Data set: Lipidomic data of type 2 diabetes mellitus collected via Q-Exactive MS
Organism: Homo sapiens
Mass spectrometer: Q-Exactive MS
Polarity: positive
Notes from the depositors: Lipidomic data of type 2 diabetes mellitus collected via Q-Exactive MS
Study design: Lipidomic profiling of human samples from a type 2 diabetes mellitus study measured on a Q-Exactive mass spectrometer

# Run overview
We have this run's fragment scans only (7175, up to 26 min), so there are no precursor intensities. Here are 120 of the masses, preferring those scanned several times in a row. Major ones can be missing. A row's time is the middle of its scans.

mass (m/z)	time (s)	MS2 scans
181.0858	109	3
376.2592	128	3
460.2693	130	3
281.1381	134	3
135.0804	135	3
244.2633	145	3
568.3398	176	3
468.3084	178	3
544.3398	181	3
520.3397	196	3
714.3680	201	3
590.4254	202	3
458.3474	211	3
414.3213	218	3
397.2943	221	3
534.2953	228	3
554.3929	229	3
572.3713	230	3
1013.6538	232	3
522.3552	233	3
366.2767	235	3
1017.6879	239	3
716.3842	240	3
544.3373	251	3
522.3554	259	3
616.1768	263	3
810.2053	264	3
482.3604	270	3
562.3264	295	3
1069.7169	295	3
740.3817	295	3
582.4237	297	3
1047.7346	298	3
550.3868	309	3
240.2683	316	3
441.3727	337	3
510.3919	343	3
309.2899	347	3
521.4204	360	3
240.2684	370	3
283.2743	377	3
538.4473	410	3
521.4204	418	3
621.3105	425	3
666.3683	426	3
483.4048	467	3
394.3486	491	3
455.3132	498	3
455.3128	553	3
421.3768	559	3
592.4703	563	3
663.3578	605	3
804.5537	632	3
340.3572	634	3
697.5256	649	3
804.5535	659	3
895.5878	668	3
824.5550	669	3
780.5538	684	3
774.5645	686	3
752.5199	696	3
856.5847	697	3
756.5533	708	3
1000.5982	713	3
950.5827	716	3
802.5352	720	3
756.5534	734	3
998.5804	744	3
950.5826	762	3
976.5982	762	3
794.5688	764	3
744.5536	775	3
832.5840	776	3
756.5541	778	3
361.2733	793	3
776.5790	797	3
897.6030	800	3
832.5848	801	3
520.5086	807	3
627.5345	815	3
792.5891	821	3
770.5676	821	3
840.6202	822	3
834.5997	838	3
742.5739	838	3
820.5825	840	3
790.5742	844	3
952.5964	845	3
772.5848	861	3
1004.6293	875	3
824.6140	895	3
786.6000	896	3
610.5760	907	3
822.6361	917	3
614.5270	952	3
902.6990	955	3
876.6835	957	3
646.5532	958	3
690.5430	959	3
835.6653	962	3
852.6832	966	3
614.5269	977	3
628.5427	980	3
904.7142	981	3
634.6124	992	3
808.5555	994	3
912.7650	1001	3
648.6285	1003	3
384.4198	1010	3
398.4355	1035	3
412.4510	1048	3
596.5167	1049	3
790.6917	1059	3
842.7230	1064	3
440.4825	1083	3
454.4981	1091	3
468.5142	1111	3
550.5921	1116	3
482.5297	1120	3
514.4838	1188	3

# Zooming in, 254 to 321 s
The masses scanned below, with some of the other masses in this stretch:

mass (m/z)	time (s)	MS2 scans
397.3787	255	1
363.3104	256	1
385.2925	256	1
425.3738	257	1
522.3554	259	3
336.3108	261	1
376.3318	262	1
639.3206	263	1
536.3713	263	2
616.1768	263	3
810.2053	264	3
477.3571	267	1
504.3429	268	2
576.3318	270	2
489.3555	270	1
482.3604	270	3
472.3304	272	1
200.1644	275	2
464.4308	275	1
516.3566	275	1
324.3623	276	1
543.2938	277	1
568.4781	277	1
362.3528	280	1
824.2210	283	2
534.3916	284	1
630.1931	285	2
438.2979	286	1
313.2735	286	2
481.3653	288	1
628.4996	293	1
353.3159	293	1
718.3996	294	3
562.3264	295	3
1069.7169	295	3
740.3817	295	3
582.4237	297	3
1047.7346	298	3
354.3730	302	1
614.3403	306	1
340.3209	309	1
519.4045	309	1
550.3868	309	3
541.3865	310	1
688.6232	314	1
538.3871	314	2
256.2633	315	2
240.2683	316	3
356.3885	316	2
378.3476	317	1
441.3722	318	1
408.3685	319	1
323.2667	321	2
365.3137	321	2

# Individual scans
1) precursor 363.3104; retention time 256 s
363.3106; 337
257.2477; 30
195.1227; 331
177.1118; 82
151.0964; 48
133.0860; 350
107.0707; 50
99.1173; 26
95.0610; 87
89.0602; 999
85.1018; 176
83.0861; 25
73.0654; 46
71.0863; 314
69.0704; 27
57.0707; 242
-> Neutral formula C20H42O5 ([M+H]+); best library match 3,6,9,12-Tetraoxatetracosan-1-ol, SMILES C(CO)OCCOCCOCCOCCCCCCCCCCCC. Chain isomers are possible.
Peaks:
  57.0707 C4H9+
  69.0704 C5H9+
  71.0863 C5H11+
  73.0654 C4H9O+
  83.0861 C6H11+
  85.1018 C6H13+
  99.1173 C7H15+
  107.0707 C4H11O3+
  151.0964 C6H15O4+
  195.1227 C8H19O5+
  257.2477 C16H33O2+
  363.3106 C20H43O5+ (precursor)

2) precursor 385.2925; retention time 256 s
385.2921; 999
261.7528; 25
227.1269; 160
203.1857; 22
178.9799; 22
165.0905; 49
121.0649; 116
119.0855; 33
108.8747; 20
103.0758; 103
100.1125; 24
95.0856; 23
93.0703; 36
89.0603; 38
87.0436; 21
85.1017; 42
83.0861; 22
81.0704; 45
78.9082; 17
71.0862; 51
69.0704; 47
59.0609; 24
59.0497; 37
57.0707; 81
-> Elutes with scan 1, and the two masses fit one molecule, C20H42O5, as [M+H]+ there and [M+Na]+ here. [M+Na]+ of C20H42O5; probably 3,6,9,12-Tetraoxatetracosan-1-ol, CCCCCCCCCCCCOCCOCCOCCOCCO or a near isomer. (p = 0.84). Likely class: Organooxygen compounds. This ion alone may not settle the call.
Peaks:
  57.0707 C4H9+
  59.0497 C3H7O+
  69.0704 C5H9+
  71.0862 C5H11+
  81.0704 C6H9+
  83.0861 C6H11+
  85.1017 C6H13+
  87.0436 C4H7O2+
  93.0703 C7H9+
  95.0856 C7H11+
  103.0758 C5H11O2+
  119.0855 C9H11+
  121.0649 C8H9O+
  227.1269 C10H20NaO4+
  385.2921 C20H42NaO5+ (precursor)

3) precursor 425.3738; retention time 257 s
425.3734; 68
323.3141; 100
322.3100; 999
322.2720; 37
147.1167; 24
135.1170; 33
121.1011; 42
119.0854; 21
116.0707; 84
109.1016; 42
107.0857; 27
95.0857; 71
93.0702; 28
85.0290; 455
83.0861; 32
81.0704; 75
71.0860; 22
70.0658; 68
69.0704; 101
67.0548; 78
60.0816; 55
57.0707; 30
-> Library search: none. Formula: undetermined. By mass alone: 116.0707 C5H10NO2+, 95.0857 C7H11+, 85.0290 C4H5O2+, 81.0704 C6H9+, 70.0658 C4H8N+, 69.0704 C5H9+, 67.0548 C5H7+.

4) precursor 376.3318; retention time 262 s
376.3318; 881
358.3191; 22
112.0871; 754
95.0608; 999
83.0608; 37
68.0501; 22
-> Likely formula C23H41N3O ([M+H]+, ion C23H42N3O+). (p = 0.98). Likely class: Fatty Acyls.
Peaks:
  95.0608 C5H7N2+
  112.0871 C5H10N3+
  376.3318 C23H42N3O+ (precursor)

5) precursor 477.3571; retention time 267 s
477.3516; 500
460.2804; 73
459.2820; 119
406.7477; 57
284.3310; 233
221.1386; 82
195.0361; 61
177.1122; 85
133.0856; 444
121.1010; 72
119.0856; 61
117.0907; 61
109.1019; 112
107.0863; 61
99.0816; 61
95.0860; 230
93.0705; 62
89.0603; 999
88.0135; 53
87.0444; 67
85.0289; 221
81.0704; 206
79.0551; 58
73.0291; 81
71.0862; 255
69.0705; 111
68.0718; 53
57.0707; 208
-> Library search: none. Formula: undetermined. By mass alone: 119.0856 C9H11+, 109.1019 C8H13+, 107.0863 C8H11+, 95.0860 C7H11+, 93.0705 C7H9+, 89.0603 C4H9O2+, 87.0444 C4H7O2+, 85.0289 C4H5O2+, 81.0704 C6H9+, 73.0291 C3H5O2+, 71.0862 C5H11+, 69.0705 C5H9+.

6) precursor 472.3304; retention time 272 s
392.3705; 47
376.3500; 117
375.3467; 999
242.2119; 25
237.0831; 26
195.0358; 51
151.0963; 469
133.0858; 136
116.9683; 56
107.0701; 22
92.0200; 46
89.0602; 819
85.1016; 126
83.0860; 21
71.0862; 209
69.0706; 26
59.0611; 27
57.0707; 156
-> Ion formula C22H50NO7S+; adduct and structure open. (p = 0.98). Likely class: Organic sulfuric acids and derivatives.
Peaks:
  57.0707 C4H9+
  71.0862 C5H11+
  85.1016 C6H13+
  89.0602 C4H9O2+
  133.0858 C6H13O3+
  151.0963 C6H15O4+

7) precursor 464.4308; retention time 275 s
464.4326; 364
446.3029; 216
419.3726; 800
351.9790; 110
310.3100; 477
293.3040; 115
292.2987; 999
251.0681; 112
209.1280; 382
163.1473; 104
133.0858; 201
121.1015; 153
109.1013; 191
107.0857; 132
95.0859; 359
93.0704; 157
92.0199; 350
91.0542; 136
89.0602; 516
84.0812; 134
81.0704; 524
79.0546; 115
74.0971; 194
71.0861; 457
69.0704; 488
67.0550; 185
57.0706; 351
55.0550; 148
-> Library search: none. Formula: undetermined. By mass alone: 133.0858 C6H13O3+, 121.1015 C9H13+, 109.1013 C8H13+, 107.0857 C8H11+, 95.0859 C7H11+, 93.0704 C7H9+, 91.0542 C7H7+, 89.0602 C4H9O2+, 84.0812 C5H10N+, 81.0704 C6H9+, 79.0546 C6H7+, 74.0971 C4H12N+, 71.0861 C5H11+, 69.0704 C5H9+, 67.0550 C5H7+, 57.0706 C4H9+.

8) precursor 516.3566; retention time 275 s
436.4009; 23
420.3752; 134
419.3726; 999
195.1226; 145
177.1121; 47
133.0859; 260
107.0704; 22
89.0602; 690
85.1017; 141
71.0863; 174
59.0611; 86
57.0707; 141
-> Ion formula C24H54NO8S+; adduct and structure open. (p = 0.99). Likely class: Organic sulfuric acids and derivatives.
Peaks:
  57.0707 C4H9+
  71.0863 C5H11+
  85.1017 C6H13+
  89.0602 C4H9O2+
  133.0859 C6H13O3+
  177.1121 C8H17O4+
  195.1226 C8H19O5+

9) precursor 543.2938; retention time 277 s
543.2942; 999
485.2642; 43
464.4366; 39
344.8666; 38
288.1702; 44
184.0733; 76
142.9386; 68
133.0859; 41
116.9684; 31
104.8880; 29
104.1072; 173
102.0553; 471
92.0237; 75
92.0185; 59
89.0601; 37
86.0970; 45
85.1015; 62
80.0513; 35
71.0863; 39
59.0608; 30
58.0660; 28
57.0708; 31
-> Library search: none. Formula: undetermined. By mass alone: 133.0859 C6H13O3+, 104.1072 C5H14NO+, 102.0553 C4H8NO2+, 89.0601 C4H9O2+, 86.0970 C5H12N+, 85.1015 C6H13+, 71.0863 C5H11+, 59.0608 C2H7N2+.

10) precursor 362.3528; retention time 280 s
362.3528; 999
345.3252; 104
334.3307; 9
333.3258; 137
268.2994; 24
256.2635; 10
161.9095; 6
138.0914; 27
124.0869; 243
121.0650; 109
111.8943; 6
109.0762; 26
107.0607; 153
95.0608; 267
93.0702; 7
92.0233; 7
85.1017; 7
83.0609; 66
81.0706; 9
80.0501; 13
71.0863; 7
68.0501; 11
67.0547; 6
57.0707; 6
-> Ion formula C23H44N3+; adduct and structure open. (p = 0.98).
Peaks:
  68.0501 C4H6N+
  80.0501 C5H6N+
  83.0609 C4H7N2+
  95.0608 C5H7N2+
  107.0607 C6H7N2+
  109.0762 C6H9N2+
  124.0869 C6H10N3+
  362.3528 C23H44N3+ (precursor)

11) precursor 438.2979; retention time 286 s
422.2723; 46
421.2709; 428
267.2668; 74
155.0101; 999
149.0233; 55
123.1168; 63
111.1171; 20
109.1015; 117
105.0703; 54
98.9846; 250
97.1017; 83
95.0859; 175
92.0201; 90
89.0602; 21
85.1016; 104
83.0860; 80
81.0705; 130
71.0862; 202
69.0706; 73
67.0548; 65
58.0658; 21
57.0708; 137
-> Ion formula C21H45NO6P+; adduct and structure open. (p = 0.99).
Peaks:
  57.0708 C4H9+
  67.0548 C5H7+
  69.0706 C5H9+
  71.0862 C5H11+
  81.0705 C6H9+
  83.0860 C6H11+
  85.1016 C6H13+
  95.0859 C7H11+
  97.1017 C7H13+
  98.9846 H4O4P+
  105.0703 C8H9+
  109.1015 C8H13+
  123.1168 C9H15+
  149.0233 C8H5O3+
  155.0101 C3H8O5P+
Ranked candidates for C21H41O6P [M+NH4]+:
  0.45 CPA(18:0/0:0), CCCCCCCCCCCCCCCCCC(=O)OCC1COP(=O)(O)O1
  0.03 CCCCCCCC=CCCCCCCCCC1OCC(COP(=O)(O)O)O1
  0.52 not listed

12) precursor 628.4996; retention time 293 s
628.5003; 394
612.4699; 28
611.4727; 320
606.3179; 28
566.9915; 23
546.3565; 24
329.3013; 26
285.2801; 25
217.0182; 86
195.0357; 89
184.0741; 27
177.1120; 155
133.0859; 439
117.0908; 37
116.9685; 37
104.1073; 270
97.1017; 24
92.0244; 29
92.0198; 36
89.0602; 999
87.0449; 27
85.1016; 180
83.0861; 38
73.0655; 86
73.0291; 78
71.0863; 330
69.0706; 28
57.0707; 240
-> Ion formula C32H70NO10+; adduct and structure open. (p = 0.99). Likely class: Organooxygen compounds.
Peaks:
  57.0707 C4H9+
  71.0863 C5H11+
  73.0291 C3H5O2+
  73.0655 C4H9O+
  85.1016 C6H13+
  89.0602 C4H9O2+
  133.0859 C6H13O3+
  177.1120 C8H17O4+
  611.4727 C32H67O10+ (loss of NH3)
  628.5003 C32H70NO10+ (precursor)

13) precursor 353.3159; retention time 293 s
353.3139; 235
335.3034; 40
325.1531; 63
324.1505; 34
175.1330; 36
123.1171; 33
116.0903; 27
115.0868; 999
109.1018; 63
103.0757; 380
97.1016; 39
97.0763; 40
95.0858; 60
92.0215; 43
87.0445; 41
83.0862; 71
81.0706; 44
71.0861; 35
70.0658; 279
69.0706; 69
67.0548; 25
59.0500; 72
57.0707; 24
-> Likely formula C21H40N2O2 ([M+H]+, ion C21H41N2O2+). (p = 0.75). Likely class: Carboxylic acids and derivatives.
Peaks:
  59.0500 C3H7O+
  69.0706 C5H9+
  70.0658 C4H8N+
  81.0706 C6H9+
  83.0862 C6H11+
  87.0445 C4H7O2+
  95.0858 C7H11+
  97.0763 C5H9N2+
  103.0757 C5H11O2+
  109.1018 C8H13+
  115.0868 C5H11N2O+
  353.3139 C21H41N2O2+ (precursor)
Ranked candidates for C21H40N2O2 [M+H]+:
  0.19 CCCCCCCCCCCCCCCC(=O)NC1CCCNC1=O (in silico)
  0.81 not listed

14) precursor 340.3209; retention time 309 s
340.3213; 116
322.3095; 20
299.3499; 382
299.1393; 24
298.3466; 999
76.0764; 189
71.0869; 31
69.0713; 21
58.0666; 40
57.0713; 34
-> Best ion formula, uncertain: C21H42NO2+. Much of the strong signal is not assigned to this ion.

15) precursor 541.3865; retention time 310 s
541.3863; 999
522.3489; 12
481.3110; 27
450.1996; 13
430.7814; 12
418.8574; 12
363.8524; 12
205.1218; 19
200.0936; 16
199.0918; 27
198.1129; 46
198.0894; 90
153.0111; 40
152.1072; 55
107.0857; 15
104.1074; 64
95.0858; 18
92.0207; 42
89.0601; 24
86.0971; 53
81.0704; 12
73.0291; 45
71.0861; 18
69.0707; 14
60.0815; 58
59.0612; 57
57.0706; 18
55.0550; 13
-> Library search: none. Formula: undetermined. By mass alone: 152.1072 C9H14NO+, 107.0857 C8H11+, 104.1074 C5H14NO+, 95.0858 C7H11+, 89.0601 C4H9O2+, 86.0971 C5H12N+, 81.0704 C6H9+, 73.0291 C3H5O2+, 71.0861 C5H11+, 60.0815 C3H10N+.

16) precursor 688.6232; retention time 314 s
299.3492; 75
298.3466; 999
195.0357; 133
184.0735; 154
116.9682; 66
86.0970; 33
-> Best ion formula, uncertain: C44H82NO4+.

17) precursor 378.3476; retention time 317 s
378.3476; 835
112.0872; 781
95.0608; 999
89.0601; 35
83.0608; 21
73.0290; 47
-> Likely formula C23H43N3O ([M+H]+, ion C23H44N3O+). (p = 0.99). Likely class: Fatty Acyls.
Peaks:
  95.0608 C5H7N2+
  112.0872 C5H10N3+
  378.3476 C23H44N3O+ (precursor)
Ranked candidates for C23H43N3O [M+H]+:
  0.27 histamine-C18:0, CCCCCCCCCCCCCCCCCC(=O)NCCc1ncc[nH]1
  0.73 not listed

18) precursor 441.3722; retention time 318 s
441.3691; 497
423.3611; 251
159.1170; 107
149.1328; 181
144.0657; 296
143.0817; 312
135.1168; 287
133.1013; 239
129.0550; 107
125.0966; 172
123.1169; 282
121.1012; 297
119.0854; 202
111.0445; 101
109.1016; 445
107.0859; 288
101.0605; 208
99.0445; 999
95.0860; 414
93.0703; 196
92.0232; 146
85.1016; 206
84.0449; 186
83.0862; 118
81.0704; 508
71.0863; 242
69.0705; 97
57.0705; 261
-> Ion formula C30H49O2+; adduct and structure open. (p = 1.00).
Peaks:
  57.0705 C4H9+
  69.0705 C5H9+
  71.0863 C5H11+
  81.0704 C6H9+
  83.0862 C6H11+
  85.1016 C6H13+
  93.0703 C7H9+
  95.0860 C7H11+
  99.0445 C5H7O2+
  101.0605 C5H9O2+
  107.0859 C8H11+
  109.1016 C8H13+
  111.0445 C6H7O2+
  119.0854 C9H11+
  121.1012 C9H13+
  123.1169 C9H15+
  125.0966 C8H13O+
  133.1013 C10H13+
  135.1168 C10H15+
  149.1328 C11H17+
  159.1170 C12H15+
  441.3691 C30H49O2+ (precursor)

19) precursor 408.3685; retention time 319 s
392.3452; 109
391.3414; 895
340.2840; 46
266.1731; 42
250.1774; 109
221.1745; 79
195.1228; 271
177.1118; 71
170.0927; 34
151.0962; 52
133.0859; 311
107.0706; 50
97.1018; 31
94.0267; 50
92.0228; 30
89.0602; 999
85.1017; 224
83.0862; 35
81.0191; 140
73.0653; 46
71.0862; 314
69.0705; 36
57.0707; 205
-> [M+NH4]+ of C22H46O5; a weak lead is 2-[2-[2-(2-tetradecoxyethoxy)ethoxy]ethoxy]ethanol, CCCCCCCCCCCCCCOCCOCCOCCOCCO or something close to it. (p = 0.52). Likely class: Organooxygen compounds.
Peaks:
  57.0707 C4H9+
  71.0862 C5H11+
  73.0653 C4H9O+
  85.1017 C6H13+
  107.0706 C4H11O3+
  151.0962 C6H15O4+
  195.1228 C8H19O5+
  221.1745 C11H25O4+
Ranked candidates for C22H46O5 [M+NH4]+:
  0.39 2-[2-[2-(2-tetradecoxyethoxy)ethoxy]ethoxy]ethanol, CCCCCCCCCCCCCCOCCOCCOCCOCCO
  0.61 not listed

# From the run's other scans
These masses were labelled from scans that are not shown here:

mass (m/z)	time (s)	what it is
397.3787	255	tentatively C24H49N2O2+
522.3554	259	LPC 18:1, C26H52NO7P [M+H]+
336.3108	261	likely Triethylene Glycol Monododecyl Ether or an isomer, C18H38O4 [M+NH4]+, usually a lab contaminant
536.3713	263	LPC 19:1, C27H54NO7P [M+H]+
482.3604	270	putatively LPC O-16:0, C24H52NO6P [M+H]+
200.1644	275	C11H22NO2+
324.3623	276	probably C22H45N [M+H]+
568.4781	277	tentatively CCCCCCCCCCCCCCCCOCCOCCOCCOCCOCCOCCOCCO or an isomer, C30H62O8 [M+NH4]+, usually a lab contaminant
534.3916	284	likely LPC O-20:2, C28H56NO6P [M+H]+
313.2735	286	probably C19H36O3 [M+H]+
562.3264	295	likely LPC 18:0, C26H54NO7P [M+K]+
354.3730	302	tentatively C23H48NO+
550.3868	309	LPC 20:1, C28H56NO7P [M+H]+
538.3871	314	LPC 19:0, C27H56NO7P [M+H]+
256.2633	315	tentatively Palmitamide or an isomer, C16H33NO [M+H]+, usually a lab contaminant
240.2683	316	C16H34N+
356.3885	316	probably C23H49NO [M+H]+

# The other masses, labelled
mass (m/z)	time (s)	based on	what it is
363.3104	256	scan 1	putatively 3,6,9,12-Tetraoxatetracosan-1-ol or an isomer, C20H42O5 [M+H]+, usually a lab contaminant
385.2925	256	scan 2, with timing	probably [M+Na]+ of the molecule that gives 363.3104 (putatively 3,6,9,12-Tetraoxatetracosan-1-ol or an isomer), usually a lab contaminant
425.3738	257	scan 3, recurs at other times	unlabelled (perhaps background, or a peak's tail)
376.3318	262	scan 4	probably C23H41N3O [M+H]+
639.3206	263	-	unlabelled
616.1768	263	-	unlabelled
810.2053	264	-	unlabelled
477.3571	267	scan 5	unlabelled
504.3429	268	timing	probably [M+Na]+ of the molecule that gives 482.3604 (putatively LPC O-16:0)
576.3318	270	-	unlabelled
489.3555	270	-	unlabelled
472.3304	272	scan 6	C22H50NO7S+
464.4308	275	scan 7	unlabelled
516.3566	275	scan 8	C24H54NO8S+
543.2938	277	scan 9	unlabelled
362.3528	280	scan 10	C23H44N3+
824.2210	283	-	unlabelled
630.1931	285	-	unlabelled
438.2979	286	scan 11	C21H45NO6P+
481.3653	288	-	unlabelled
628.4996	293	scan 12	C32H70NO10+
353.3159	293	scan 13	probably C21H40N2O2 [M+H]+
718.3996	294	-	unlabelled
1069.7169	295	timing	probably [2M+Na]+ of the molecule that gives 562.3264 (likely LPC 18:0)
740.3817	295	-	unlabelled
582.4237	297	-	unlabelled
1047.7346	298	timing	probably [2M+H]+ of the molecule that gives 562.3264 (likely LPC 18:0)
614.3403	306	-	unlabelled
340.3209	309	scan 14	tentatively C21H42NO2+ (the spectrum may be mixed)
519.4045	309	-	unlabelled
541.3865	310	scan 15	unlabelled
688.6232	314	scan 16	tentatively C44H82NO4+
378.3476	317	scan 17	probably C23H43N3O [M+H]+
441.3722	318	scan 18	C30H49O2+
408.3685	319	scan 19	tentatively 2-[2-[2-(2-tetradecoxyethoxy)ethoxy]ethoxy]ethanol or an isomer, C22H46O5 [M+NH4]+, usually a lab contaminant
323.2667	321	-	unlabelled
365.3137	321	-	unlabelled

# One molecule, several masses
- At 256 s, 2 masses probably come from one molecule, putatively 3,6,9,12-Tetraoxatetracosan-1-ol or an isomer (C20H42O5), usually a lab contaminant: 363.3104 [M+H]+ and 385.2925 [M+Na]+.
- At 270 s, 2 masses probably come from one molecule, putatively LPC O-16:0 (C24H52NO6P): 482.3604 [M+H]+ and 504.3429 [M+Na]+.
- At 295 s, 3 masses probably come from one molecule, likely LPC 18:0 (C26H54NO7P): 562.3264 [M+K]+, 1047.7346 [2M+H]+ and 1069.7169 [2M+Na]+.